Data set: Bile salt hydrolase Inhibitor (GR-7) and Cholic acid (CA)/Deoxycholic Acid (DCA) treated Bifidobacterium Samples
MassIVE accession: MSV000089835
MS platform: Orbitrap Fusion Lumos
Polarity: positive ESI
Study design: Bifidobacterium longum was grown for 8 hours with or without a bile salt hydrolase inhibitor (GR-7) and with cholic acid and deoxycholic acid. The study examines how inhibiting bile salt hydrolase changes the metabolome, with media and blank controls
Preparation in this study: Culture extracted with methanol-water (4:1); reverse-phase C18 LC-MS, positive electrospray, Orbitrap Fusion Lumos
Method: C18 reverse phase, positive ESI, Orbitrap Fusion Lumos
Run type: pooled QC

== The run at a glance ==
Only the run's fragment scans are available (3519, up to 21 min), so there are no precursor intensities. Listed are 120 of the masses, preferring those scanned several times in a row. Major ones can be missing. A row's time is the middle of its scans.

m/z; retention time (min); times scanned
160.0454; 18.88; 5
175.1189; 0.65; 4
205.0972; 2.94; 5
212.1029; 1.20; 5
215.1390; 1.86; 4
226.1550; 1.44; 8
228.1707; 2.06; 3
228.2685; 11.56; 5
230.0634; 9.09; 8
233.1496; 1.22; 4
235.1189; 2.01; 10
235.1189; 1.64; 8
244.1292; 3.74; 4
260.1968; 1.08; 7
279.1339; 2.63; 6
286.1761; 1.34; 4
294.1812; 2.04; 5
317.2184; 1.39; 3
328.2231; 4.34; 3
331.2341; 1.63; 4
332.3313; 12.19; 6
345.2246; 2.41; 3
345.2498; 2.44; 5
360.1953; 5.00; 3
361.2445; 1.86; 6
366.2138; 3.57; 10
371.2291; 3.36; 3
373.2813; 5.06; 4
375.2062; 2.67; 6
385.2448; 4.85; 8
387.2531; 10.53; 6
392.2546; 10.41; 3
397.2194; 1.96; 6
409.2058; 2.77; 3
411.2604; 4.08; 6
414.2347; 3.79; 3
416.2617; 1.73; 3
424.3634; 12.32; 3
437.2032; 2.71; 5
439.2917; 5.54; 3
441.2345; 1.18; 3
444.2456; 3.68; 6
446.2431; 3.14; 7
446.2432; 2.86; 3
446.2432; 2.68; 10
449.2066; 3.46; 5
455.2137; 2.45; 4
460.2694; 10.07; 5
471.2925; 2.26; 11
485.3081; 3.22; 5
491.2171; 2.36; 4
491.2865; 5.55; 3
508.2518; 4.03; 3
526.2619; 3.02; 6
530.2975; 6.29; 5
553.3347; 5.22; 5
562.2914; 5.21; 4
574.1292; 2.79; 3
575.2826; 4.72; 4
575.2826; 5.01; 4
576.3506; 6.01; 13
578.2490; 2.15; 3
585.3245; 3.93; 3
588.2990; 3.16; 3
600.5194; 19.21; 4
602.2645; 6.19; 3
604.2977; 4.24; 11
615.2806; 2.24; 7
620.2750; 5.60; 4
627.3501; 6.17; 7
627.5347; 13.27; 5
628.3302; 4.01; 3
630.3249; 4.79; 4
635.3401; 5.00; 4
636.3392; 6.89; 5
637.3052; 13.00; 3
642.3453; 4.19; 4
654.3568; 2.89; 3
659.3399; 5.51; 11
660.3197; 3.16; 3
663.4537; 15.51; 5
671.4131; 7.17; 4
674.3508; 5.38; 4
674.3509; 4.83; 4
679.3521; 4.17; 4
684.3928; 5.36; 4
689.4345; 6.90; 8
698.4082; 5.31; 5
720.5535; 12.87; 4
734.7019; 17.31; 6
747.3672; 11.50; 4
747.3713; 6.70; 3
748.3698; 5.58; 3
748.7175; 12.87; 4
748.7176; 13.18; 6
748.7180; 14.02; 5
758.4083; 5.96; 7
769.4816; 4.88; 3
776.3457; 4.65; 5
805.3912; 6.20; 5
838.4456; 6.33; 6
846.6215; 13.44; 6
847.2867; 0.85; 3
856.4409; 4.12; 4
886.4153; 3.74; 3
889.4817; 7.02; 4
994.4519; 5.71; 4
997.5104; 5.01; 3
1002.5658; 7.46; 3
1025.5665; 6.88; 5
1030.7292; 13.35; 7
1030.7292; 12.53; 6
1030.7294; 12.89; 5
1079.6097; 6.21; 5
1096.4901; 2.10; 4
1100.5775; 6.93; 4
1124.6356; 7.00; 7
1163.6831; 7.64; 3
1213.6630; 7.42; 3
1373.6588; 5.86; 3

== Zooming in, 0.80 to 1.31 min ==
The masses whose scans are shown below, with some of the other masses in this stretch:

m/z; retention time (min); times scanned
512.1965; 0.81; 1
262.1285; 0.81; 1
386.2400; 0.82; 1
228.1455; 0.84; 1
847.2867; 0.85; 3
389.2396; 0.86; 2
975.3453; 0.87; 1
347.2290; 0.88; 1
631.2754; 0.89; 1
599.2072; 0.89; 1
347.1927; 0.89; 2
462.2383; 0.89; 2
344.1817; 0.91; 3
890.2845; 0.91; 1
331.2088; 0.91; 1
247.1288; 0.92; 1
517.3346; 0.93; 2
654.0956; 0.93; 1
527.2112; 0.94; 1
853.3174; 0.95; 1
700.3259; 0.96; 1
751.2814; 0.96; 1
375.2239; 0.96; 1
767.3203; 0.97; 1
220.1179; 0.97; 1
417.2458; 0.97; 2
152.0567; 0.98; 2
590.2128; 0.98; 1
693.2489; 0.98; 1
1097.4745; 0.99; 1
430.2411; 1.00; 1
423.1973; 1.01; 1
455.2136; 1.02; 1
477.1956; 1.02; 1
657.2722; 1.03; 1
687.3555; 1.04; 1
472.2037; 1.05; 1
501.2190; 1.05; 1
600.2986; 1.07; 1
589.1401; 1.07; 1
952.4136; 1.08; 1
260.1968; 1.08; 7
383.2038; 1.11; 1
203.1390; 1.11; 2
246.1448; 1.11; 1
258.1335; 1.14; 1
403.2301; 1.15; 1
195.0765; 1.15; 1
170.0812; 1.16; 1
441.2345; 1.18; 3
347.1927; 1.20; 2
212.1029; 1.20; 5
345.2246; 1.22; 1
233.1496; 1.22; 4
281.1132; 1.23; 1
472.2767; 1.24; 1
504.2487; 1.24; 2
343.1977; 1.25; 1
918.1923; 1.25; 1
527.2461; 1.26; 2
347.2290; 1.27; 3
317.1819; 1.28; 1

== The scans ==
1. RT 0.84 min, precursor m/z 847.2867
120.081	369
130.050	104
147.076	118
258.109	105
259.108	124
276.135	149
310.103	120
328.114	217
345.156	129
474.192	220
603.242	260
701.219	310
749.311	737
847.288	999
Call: Ion C32H48N8O17P+, likely [M+H]+ of C32H47N8O17P; structure open. (p = 0.83).
Possible structures for C32H47N8O17P [M+H]+ (probability):
- NC(=O)CCC(NC(=O)C(CCC(=O)O)NC(=O)C(CCC(=O)O)NC(=O)C(COP(=O)(O)O)NC(=O)C(CCC(N)=O)NC(=O)C(N)Cc1ccccc1)C(=O)O (in silico), p=14%
- not listed, p=86%
Peak formulas, by exact mass:
- 120.081 = C8H10N+
- 130.050 = C5H8NO3+
- 147.076 = C5H11N2O3+
- 259.108 = C14H15N2O3+
- 276.135 = C14H18N3O3+
- 328.114 = C13H18N3O7+
- 749.311 = C32H45N8O13+
- 847.288 = C32H48N8O17P+ precursor

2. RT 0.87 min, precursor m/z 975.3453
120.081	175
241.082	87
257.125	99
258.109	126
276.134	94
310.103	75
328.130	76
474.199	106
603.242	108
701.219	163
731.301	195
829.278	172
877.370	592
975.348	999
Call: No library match. No confident formula. Small ions: 120.081 C8H10N+.

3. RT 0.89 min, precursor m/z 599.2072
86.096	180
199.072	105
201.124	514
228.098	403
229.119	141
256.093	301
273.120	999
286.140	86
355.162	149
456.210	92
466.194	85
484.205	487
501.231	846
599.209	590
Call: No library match. No confident formula. Small ions: 86.096 C5H12N+.

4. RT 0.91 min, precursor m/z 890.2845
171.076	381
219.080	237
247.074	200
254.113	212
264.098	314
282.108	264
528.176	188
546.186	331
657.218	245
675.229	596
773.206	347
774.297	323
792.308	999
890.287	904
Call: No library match. No confident formula. Neutral losses: H3PO4 to 792.308. Small ions: 171.076 C7H11N2O3+.

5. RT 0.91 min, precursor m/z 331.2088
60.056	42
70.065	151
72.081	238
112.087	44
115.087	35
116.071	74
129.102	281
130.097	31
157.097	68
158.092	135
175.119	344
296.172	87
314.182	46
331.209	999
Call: Tentatively glycylvalylarginine, CC(C)C(NC(=O)CN)C(=O)NC(CCCN=C(N)N)C(=O)O or a related isomer (C13H26N6O4, [M+H]+). (p = 0.52). Likely class: Polypeptides.
Peak formulas, by exact mass:
- 70.065 = C4H8N+
- 72.081 = C4H10N+
- 112.087 = C5H10N3+
- 115.087 = C5H11N2O+
- 116.071 = C5H10NO2+
- 129.102 = C6H13N2O+
- 130.097 = C5H12N3O+
- 157.097 = C7H13N2O2+
- 158.092 = C6H12N3O2+
- 175.119 = C6H15N4O2+
- 296.172 = C13H22N5O3+
- 314.182 = C13H24N5O4+
- 331.209 = C13H27N6O4+ precursor

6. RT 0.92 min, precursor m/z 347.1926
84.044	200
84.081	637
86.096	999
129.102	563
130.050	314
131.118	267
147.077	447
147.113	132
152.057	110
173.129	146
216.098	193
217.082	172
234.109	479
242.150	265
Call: Ion formula probably C14H27N4O6+. (p = 0.71).
Peak formulas, by exact mass:
- 84.044 = C4H6NO+
- 84.081 = C5H10N+
- 86.096 = C5H12N+
- 129.102 = C6H13N2O+
- 130.050 = C5H8NO3+
- 131.118 = C6H15N2O+
- 147.077 = C5H11N2O3+
- 147.113 = C6H15N2O2+
- 173.129 = C8H17N2O2+
- 216.098 = C8H14N3O4+
- 217.082 = C8H13N2O5+
- 234.109 = C8H16N3O5+
- 242.150 = C11H20N3O3+

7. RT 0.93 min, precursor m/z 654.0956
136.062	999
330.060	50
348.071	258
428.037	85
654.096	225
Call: Tentatively Nc1ncnc2c1ncn2C1OC(COP(=O)(O)OP(=O)(O)OC2C(CO)OC(n3ccc(=O)[nH]c3=O)C2O)C(O)C1O or a related isomer (C19H25N7O15P2, [M+H]+). (p = 0.52).
Peak formulas, by exact mass:
- 136.062 = C5H6N5+
- 654.096 = C19H26N7O15P2+ precursor

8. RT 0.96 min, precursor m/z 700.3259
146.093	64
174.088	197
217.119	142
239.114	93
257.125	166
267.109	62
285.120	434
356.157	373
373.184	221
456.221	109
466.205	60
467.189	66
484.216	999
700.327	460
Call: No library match. Candidate ion formulas, none certain: C37H43FN7O6+, score 0.79; C28H46N9O12+, score 0.21. Top candidate: [M+H]+ of C37H42FN7O6. Assuming C37H43FN7O6+: peaks explained: 174.088 C6H12N3O3+, 146.093 C5H12N3O2+.

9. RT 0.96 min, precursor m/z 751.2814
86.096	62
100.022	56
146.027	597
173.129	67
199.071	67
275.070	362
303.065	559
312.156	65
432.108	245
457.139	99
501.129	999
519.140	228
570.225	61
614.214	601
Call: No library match. No confident formula. Small ions: 173.129 C8H17N2O2+, 86.096 C5H12N+.

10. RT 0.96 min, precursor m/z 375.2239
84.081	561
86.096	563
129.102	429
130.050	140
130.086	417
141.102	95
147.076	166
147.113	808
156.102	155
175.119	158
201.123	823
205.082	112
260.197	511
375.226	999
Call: Tentatively aspartylisoleucyllysine, CCC(C)C(NC(=O)C(N)CC(=O)O)C(=O)NC(CCCCN)C(=O)O or a related isomer (C16H30N4O6, [M+H]+). (p = 0.51).
Peak formulas, by exact mass:
- 84.081 = C5H10N+
- 86.096 = C5H12N+
- 129.102 = C6H13N2O+
- 130.050 = C5H8NO3+
- 130.086 = C6H12NO2+
- 141.102 = C7H13N2O+
- 147.076 = C5H11N2O3+
- 147.113 = C6H15N2O2+
- 156.102 = C8H14NO2+
- 175.119 = C6H15N4O2+
- 201.123 = C9H17N2O3+
- 205.082 = C7H13N2O5+
- 260.197 = C12H26N3O3+
- 375.226 = C16H31N4O6+ precursor

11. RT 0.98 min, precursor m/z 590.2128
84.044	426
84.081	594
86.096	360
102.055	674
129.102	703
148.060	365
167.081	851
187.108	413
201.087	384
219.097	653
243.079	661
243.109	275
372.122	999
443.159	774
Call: Ion C23H36N5O11S+, likely [M+H]+ of C23H35N5O11S; structure open. This scan alone may not settle the call. (p = 0.92).
Possible structures for C23H35N5O11S [M+H]+ (probability):
- CSCCC(NC(=O)C1CCC(=O)N1)C(=O)NC(CCC(=O)O)C(=O)NC(C)C(=O)NC(CCC(=O)O)C(=O)O (in silico), p=21%
- not listed, p=79%
Peak formulas, by exact mass:
- 84.044 = C4H6NO+
- 84.081 = C5H10N+
- 86.096 = C5H12N+
- 102.055 = C4H8NO2+
- 129.102 = C6H13N2O+
- 148.060 = C5H10NO4+
- 167.081 = C8H11N2O2+
- 187.108 = C8H15N2O3+
- 201.087 = C8H13N2O4+
- 219.097 = C8H15N2O5+
- 243.109 = C9H15N4O4+
- 372.122 = C15H22N3O6S+

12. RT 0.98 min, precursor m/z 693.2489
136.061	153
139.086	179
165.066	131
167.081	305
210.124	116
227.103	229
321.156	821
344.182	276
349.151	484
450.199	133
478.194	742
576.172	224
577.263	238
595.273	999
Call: Ion formula probably C26H42N6O14P+. (p = 0.55).
Possible structures for C26H41N6O14P [M+H]+ (probability):
- CC(NC(=O)C1CCC(=O)N1)C(=O)NC(COP(=O)(O)O)C(=O)N1CCCC1C(=O)NC(CCC(=O)O)C(=O)NC(C(=O)O)C(C)C (in silico), p=13%
- not listed, p=87%
Peak formulas, by exact mass:
- 136.061 = C5H6N5+
- 210.124 = C10H16N3O2+
- 227.103 = C10H15N2O4+
- 321.156 = C15H21N4O4+
- 577.263 = C24H42N4O10P+
- 595.273 = C26H39N6O10+

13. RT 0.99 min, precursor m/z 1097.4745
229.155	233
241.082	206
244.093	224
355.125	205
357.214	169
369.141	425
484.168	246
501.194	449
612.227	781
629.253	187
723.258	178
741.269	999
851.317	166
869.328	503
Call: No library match. No confident formula.

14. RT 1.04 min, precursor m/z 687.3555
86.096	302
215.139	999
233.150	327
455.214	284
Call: Ion formula probably C30H51N6O12+. Another ion of the same compound would help confirm this. (p = 0.54).
Peak formulas, by exact mass:
- 86.096 = C5H12N+
- 215.139 = C10H19N2O3+
- 455.214 = C20H31N4O8+

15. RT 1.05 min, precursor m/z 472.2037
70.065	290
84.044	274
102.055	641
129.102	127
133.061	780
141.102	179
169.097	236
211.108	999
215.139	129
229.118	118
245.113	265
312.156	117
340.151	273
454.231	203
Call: Ion formula probably C19H30N5O9+. (p = 0.77).
Peak formulas, by exact mass:
- 70.065 = C4H8N+
- 84.044 = C4H6NO+
- 102.055 = C4H8NO2+
- 129.102 = C6H13N2O+
- 133.061 = C4H9N2O3+
- 141.102 = C7H13N2O+
- 169.097 = C8H13N2O2+
- 211.108 = C10H15N2O3+
- 215.139 = C10H19N2O3+
- 229.118 = C10H17N2O4+
- 245.113 = C10H17N2O5+
- 312.156 = C14H22N3O5+
- 340.151 = C15H22N3O6+

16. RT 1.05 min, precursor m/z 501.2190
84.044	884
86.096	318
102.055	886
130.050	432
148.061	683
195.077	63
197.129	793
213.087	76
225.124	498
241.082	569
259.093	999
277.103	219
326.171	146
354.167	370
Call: Ion C21H33N4O10+, likely [M+H]+ of C21H32N4O10; structure open. (p = 0.87).
Possible structures for C21H32N4O10 [M+H]+ (probability):
- CC(C)CC(NC(=O)C1CCC(=O)N1)C(=O)NC(CCC(=O)O)C(=O)NC(CCC(=O)O)C(=O)O (in silico), p=13%
- CCC(C)C(NC(=O)C1CCC(=O)N1)C(=O)NC(CCC(=O)O)C(=O)NC(CCC(=O)O)C(=O)O (in silico), p=5%
- not listed, p=82%
Peak formulas, by exact mass:
- 84.044 = C4H6NO+
- 86.096 = C5H12N+
- 102.055 = C4H8NO2+
- 130.050 = C5H8NO3+
- 148.061 = C5H10NO4+
- 195.077 = C9H11N2O3+
- 197.129 = C10H17N2O2+
- 213.087 = C9H13N2O4+
- 225.124 = C11H17N2O3+
- 241.082 = C10H13N2O5+
- 259.093 = C10H15N2O6+
- 277.103 = C10H17N2O7+
- 326.171 = C15H24N3O5+
- 354.167 = C16H24N3O6+

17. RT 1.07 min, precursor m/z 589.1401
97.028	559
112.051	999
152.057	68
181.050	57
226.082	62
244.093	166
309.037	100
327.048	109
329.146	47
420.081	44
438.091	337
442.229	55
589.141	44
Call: Tentatively Nc1ccn(C2OC(COP(=O)(O)OC3C(CO)OC(n4cnc5c(=O)[nH]c(N)nc54)C3O)C(O)C2O)c(=O)n1 or a related isomer (C19H25N8O12P, [M+H]+). (p = 0.52).
Possible structures for C19H25N8O12P [M+H]+ (probability):
- Nc1ccn(C2OC(COP(=O)(O)OC3C(CO)OC(n4cnc5c(=O)[nH]c(N)nc54)C3O)C(O)C2O)c(=O)n1, p=16%
- Nc1ccn(C2OC(CO)C(OP(=O)(O)OCC3OC(n4cnc5c(=O)[nH]c(N)nc54)C(O)C3O)C2O)c(=O)n1, p=6%
- N=c1ccn(C2OC(CO)C(O)C2OP(=O)(O)OCC2OC(n3cnc4c(O)nc(=N)[nH]c43)C(O)C2O)c(O)n1, p=3%
- not listed, p=75%
Peak formulas, by exact mass:
- 97.028 = C5H5O2+
- 112.051 = C4H6N3O+
- 152.057 = C5H6N5O+
- 181.050 = C9H9O4+
- 226.082 = C9H12N3O4+
- 244.093 = C9H14N3O5+
- 589.141 = C19H26N8O12P+ precursor

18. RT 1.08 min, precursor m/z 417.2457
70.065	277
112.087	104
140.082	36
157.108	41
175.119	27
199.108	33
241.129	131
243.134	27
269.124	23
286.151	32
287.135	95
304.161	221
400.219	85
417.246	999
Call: Tentatively Arg-Glu-Ile, CCC(C)C(NC(=O)C(CCC(=O)O)NC(=O)C(N)CCCN=C(N)N)C(=O)O or a related isomer (C17H32N6O6, [M+H]+). (p = 0.52).
Possible structures for C17H32N6O6 [M+H]+ (probability):
- Arg-Glu-Ile, CCC(C)C(NC(=O)C(CCC(=O)O)NC(=O)C(N)CCCN=C(N)N)C(=O)O, p=18%
- Arg-Glu-Leu, CC(C)CC(NC(=O)C(CCC(=O)O)NC(=O)C(N)CCCN=C(N)N)C(=O)O, p=11%
- not listed, p=71%
Peak formulas, by exact mass:
- 70.065 = C4H8N+
- 112.087 = C5H10N3+
- 140.082 = C6H10N3O+
- 157.108 = C6H13N4O+
- 175.119 = C6H15N4O2+
- 199.108 = C9H15N2O3+
- 241.129 = C10H17N4O3+
- 269.124 = C11H17N4O4+
- 286.151 = C11H20N5O4+
- 287.135 = C11H19N4O5+
- 304.161 = C11H22N5O5+
- 400.219 = C17H30N5O6+
- 417.246 = C17H33N6O6+ precursor

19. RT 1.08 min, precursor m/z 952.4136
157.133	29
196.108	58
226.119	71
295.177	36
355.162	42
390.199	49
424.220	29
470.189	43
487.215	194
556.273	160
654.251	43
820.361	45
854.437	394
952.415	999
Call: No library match. No confident formula. Neutral losses: H3PO4 to 854.437. Small ions: 157.133 C8H17N2O+.

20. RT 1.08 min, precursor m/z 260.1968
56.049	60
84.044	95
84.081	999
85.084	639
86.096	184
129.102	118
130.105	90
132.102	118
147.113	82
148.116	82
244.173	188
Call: Tentatively H-Lys-Leu-OH, CC(C)CC(NC(=O)C(N)CCCCN)C(=O)O or a related isomer (C12H25N3O3, [M+H]+). (p = 0.59). Likely class: Carboxylic acids and derivatives.
Peak formulas, by exact mass:
- 56.049 = C3H6N+
- 84.044 = C4H6NO+
- 84.081 = C5H10N+
- 86.096 = C5H12N+
- 129.102 = C6H13N2O+
- 132.102 = C6H14NO2+
- 147.113 = C6H15N2O2+

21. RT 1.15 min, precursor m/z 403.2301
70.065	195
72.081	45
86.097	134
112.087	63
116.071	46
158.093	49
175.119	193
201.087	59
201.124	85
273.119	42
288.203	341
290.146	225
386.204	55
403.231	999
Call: Tentatively Asp-Ile-Arg, CCC(C)C(NC(=O)C(N)CC(=O)O)C(=O)NC(CCCN=C(N)N)C(=O)O or a related isomer (C16H30N6O6, [M+H]+). (p = 0.52). Likely class: Polypeptides.
Peak formulas, by exact mass:
- 70.065 = C4H8N+
- 72.081 = C4H10N+
- 86.097 = C5H12N+
- 112.087 = C5H10N3+
- 116.071 = C5H10NO2+
- 158.093 = C6H12N3O2+
- 175.119 = C6H15N4O2+
- 201.124 = C9H17N2O3+
- 273.119 = C10H17N4O5+
- 288.203 = C12H26N5O3+
- 290.146 = C10H20N5O5+
- 386.204 = C16H28N5O6+
- 403.231 = C16H31N6O6+ precursor

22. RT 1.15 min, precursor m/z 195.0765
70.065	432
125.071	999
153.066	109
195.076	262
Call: Tentatively O=C(O)CC1NC(=O)C2CCCN2C1=O or a related isomer (C9H12N2O4, [M+H-H2O]+). (p = 0.61).
Peak formulas, by exact mass:
- 70.065 = C4H8N+
- 125.071 = C6H9N2O+
- 153.066 = C7H9N2O2+
- 195.076 = C9H11N2O3+ precursor

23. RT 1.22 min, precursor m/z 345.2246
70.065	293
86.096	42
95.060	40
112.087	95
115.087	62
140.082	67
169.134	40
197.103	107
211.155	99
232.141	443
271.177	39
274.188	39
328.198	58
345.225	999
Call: Tentatively Gly-Arg-Ile, CCC(C)C(NC(=O)C(CCCN=C(N)N)NC(=O)CN)C(=O)O or a related isomer (C14H28N6O4, [M+H]+). (p = 0.51).
Peak formulas, by exact mass:
- 70.065 = C4H8N+
- 86.096 = C5H12N+
- 95.060 = C5H7N2+
- 112.087 = C5H10N3+
- 115.087 = C5H11N2O+
- 140.082 = C6H10N3O+
- 169.134 = C9H17N2O+
- 197.103 = C8H13N4O2+
- 211.155 = C10H19N4O+
- 232.141 = C8H18N5O3+
- 271.177 = C12H23N4O3+
- 274.188 = C11H24N5O3+
- 328.198 = C14H26N5O4+
- 345.225 = C14H29N6O4+ precursor

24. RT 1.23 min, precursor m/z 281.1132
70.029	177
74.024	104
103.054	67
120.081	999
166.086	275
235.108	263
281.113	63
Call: Tentatively beta-aspartyl-phenylalanine, NC(CC(=O)NC(Cc1ccccc1)C(=O)O)C(=O)O (C13H16N2O5, [M+H]+). (p = 0.62).
Possible structures for C13H16N2O5 [M+H]+ (probability):
- beta-aspartyl-phenylalanine, NC(CC(=O)NC(Cc1ccccc1)C(=O)O)C(=O)O, p=62%
- Asp-Phe, NC(CC(=O)O)C(=O)NC(Cc1ccccc1)C(=O)O, p=5%
- not listed, p=33%
Peak formulas, by exact mass:
- 70.029 = C3H4NO+
- 74.024 = C2H4NO2+
- 103.054 = C8H7+
- 120.081 = C8H10N+
- 166.086 = C9H12NO2+
- 235.108 = C12H15N2O3+
- 281.113 = C13H17N2O5+ precursor

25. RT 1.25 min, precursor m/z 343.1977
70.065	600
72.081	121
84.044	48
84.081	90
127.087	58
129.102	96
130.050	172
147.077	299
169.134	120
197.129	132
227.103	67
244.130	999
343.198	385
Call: Tentatively Val-Pro-Gln, CC(C)C(N)C(=O)N1CCCC1C(=O)NC(CCC(N)=O)C(=O)O or a related isomer (C15H26N4O5, [M+H]+). (p = 0.70). Likely class: Carboxylic acids and derivatives.
Peak formulas, by exact mass:
- 70.065 = C4H8N+
- 72.081 = C4H10N+
- 84.044 = C4H6NO+
- 84.081 = C5H10N+
- 127.087 = C6H11N2O+
- 129.102 = C6H13N2O+
- 130.050 = C5H8NO3+
- 147.077 = C5H11N2O3+
- 169.134 = C9H17N2O+
- 197.129 = C10H17N2O2+
- 227.103 = C10H15N2O4+
- 244.130 = C10H18N3O4+
- 343.198 = C15H27N4O5+ precursor

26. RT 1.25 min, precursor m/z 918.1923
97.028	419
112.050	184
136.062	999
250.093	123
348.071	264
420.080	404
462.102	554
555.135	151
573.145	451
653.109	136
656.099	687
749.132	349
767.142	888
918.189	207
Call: Tentatively Nc1ccn(C2OC(COP(=O)(O)OC3C(CO)OC(n4cnc5c(N)ncnc54)C3O)C(OP(=O)(O)OCC3OC(n4cnc5c(=O)[nH]c(N)nc54)C(O)C3O)C2O)c(=O)n1 or a related isomer (C29H37N13O18P2, [M+H]+). (p = 0.52).
Possible structures for C29H37N13O18P2 [M+H]+ (probability):
- Nc1ccn(C2OC(COP(=O)(O)OC3C(CO)OC(n4cnc5c(N)ncnc54)C3O)C(OP(=O)(O)OCC3OC(n4cnc5c(=O)[nH]c(N)nc54)C(O)C3O)C2O)c(=O)n1, p=35%
- Nc1ccn(C2OC(COP(=O)(O)OC3C(COP(=O)(O)OC4C(CO)OC(n5cnc6c(N)ncnc65)C4O)OC(n4cnc5c(=O)[nH]c(N)nc54)C3O)C(O)C2O)c(=O)n1, p=8%
- Nc1ccn(C2OC(COP(=O)(O)OC3C(CO)OC(n4cnc5c(=O)[nH]c(N)nc54)C3O)C(OP(=O)(O)OCC3OC(n4cnc5c(N)ncnc54)C(O)C3O)C2O)c(=O)n1, p=7%
- Nc1ccn(C2OC(COP(=O)(O)OC3C(COP(=O)(O)OC4C(CO)OC(n5cnc6c(=O)[nH]c(N)nc65)C4O)OC(n4cnc5c(N)ncnc54)C3O)C(O)C2O)c(=O)n1, p=5%
- Nc1ccn(C2OC(COP(=O)(O)OC3C(CO)OC(n4cnc5c(N)ncnc54)C3OP(=O)(O)OCC3OC(n4cnc5c(=O)[nH]c(N)nc54)C(O)C3O)C(O)C2O)c(=O)n1, p=4%
- not listed, p=41%
Peak formulas, by exact mass:
- 97.028 = C5H5O2+
- 112.050 = C4H6N3O+
- 136.062 = C5H6N5+
- 918.189 = C29H38N13O18P2+ precursor

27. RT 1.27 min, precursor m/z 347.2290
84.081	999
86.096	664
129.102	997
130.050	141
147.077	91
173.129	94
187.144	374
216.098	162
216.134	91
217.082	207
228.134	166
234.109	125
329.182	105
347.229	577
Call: Tentatively Leu-Lys-Ser, CC(C)CC(N)C(=O)NC(CCCCN)C(=O)NC(CO)C(=O)O or a related isomer (C15H30N4O5, [M+H]+). (p = 0.51).
Peak formulas, by exact mass:
- 84.081 = C5H10N+
- 86.096 = C5H12N+
- 129.102 = C6H13N2O+
- 130.050 = C5H8NO3+
- 147.077 = C5H11N2O3+
- 173.129 = C8H17N2O2+
- 187.144 = C9H19N2O2+
- 216.098 = C8H14N3O4+
- 216.134 = C9H18N3O3+
- 217.082 = C8H13N2O5+
- 228.134 = C10H18N3O3+
- 234.109 = C8H16N3O5+
- 347.229 = C15H31N4O5+ precursor

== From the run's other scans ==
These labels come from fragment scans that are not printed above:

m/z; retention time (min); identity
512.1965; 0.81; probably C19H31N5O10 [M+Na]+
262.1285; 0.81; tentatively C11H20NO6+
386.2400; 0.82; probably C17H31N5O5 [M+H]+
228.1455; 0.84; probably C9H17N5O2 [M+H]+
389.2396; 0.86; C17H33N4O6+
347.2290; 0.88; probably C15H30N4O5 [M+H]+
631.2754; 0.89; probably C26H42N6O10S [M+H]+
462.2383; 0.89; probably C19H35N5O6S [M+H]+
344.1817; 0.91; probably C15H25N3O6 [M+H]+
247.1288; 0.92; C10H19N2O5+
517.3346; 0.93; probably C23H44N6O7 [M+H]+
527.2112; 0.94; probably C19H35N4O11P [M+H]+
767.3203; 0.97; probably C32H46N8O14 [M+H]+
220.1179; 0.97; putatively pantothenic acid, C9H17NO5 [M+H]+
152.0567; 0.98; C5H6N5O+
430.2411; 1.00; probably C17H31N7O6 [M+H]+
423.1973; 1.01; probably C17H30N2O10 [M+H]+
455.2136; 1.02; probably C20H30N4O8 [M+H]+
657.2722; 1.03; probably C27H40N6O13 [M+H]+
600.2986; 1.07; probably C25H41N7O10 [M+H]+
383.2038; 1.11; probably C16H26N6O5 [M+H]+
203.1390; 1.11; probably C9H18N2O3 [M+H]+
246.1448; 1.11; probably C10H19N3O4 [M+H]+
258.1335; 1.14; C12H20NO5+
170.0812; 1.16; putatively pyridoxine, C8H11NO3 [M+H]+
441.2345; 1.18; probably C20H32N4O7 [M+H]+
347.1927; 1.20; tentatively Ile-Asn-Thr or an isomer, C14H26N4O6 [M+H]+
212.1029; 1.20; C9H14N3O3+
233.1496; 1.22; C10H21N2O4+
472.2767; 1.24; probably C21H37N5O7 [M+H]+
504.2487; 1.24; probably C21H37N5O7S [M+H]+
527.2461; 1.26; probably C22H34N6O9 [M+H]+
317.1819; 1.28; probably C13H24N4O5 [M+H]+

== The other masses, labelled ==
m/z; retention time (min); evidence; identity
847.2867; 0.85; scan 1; probably C32H47N8O17P [M+H]+
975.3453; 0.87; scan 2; unlabelled
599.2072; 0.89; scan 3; unlabelled
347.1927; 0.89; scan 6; tentatively C14H27N4O6+
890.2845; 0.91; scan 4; unlabelled
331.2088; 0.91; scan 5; tentatively glycylvalylarginine or an isomer, C13H26N6O4 [M+H]+
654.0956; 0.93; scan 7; tentatively Nc1ncnc2c1ncn2C1OC(COP(=O)(O)OP(=O)(O)OC2C(CO)OC(n3ccc(=O)[nH]c3=O)C2O)C(O)C1O or an isomer, C19H25N7O15P2 [M+H]+
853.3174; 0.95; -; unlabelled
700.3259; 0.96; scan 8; unlabelled
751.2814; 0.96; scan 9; unlabelled
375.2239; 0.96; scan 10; tentatively aspartylisoleucyllysine or an isomer, C16H30N4O6 [M+H]+
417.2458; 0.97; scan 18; tentatively Arg-Glu-Ile or an isomer, C17H32N6O6 [M+H]+
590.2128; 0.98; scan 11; probably C23H35N5O11S [M+H]+
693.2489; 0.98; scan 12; tentatively C26H42N6O14P+
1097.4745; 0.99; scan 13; unlabelled
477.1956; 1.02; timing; probably [M+Na]+ of the molecule that gives 455.2136 (C20H30N4O8)
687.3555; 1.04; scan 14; tentatively C30H51N6O12+
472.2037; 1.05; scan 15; tentatively C19H30N5O9+
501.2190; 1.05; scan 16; probably C21H32N4O10 [M+H]+
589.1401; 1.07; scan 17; tentatively Nc1ccn(C2OC(COP(=O)(O)OC3C(CO)OC(n4cnc5c(=O)[nH]c(N)nc54)C3O)C(O)C2O)c(=O)n1 or an isomer, C19H25N8O12P [M+H]+
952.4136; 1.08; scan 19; unlabelled
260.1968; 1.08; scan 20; tentatively H-Lys-Leu-OH or an isomer, C12H25N3O3 [M+H]+
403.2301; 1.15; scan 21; tentatively Asp-Ile-Arg or an isomer, C16H30N6O6 [M+H]+
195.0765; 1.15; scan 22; tentatively O=C(O)CC1NC(=O)C2CCCN2C1=O or an isomer, C9H12N2O4 [M+H-H2O]+
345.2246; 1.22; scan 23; tentatively Gly-Arg-Ile or an isomer, C14H28N6O4 [M+H]+
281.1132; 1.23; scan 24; tentatively beta-aspartyl-phenylalanine, C13H16N2O5 [M+H]+
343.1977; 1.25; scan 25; tentatively Val-Pro-Gln or an isomer, C15H26N4O5 [M+H]+
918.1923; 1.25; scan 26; tentatively Nc1ccn(C2OC(COP(=O)(O)OC3C(CO)OC(n4cnc5c(N)ncnc54)C3O)C(OP(=O)(O)OCC3OC(n4cnc5c(=O)[nH]c(N)nc54)C(O)C3O)C2O)c(=O)n1 or an isomer, C29H37N13O18P2 [M+H]+
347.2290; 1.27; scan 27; tentatively Leu-Lys-Ser or an isomer, C15H30N4O5 [M+H]+

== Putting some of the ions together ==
- At 1.02 min, 2 masses probably come from one molecule, C20H30N4O8: 455.2136 [M+H]+ and 477.1956 [M+Na]+.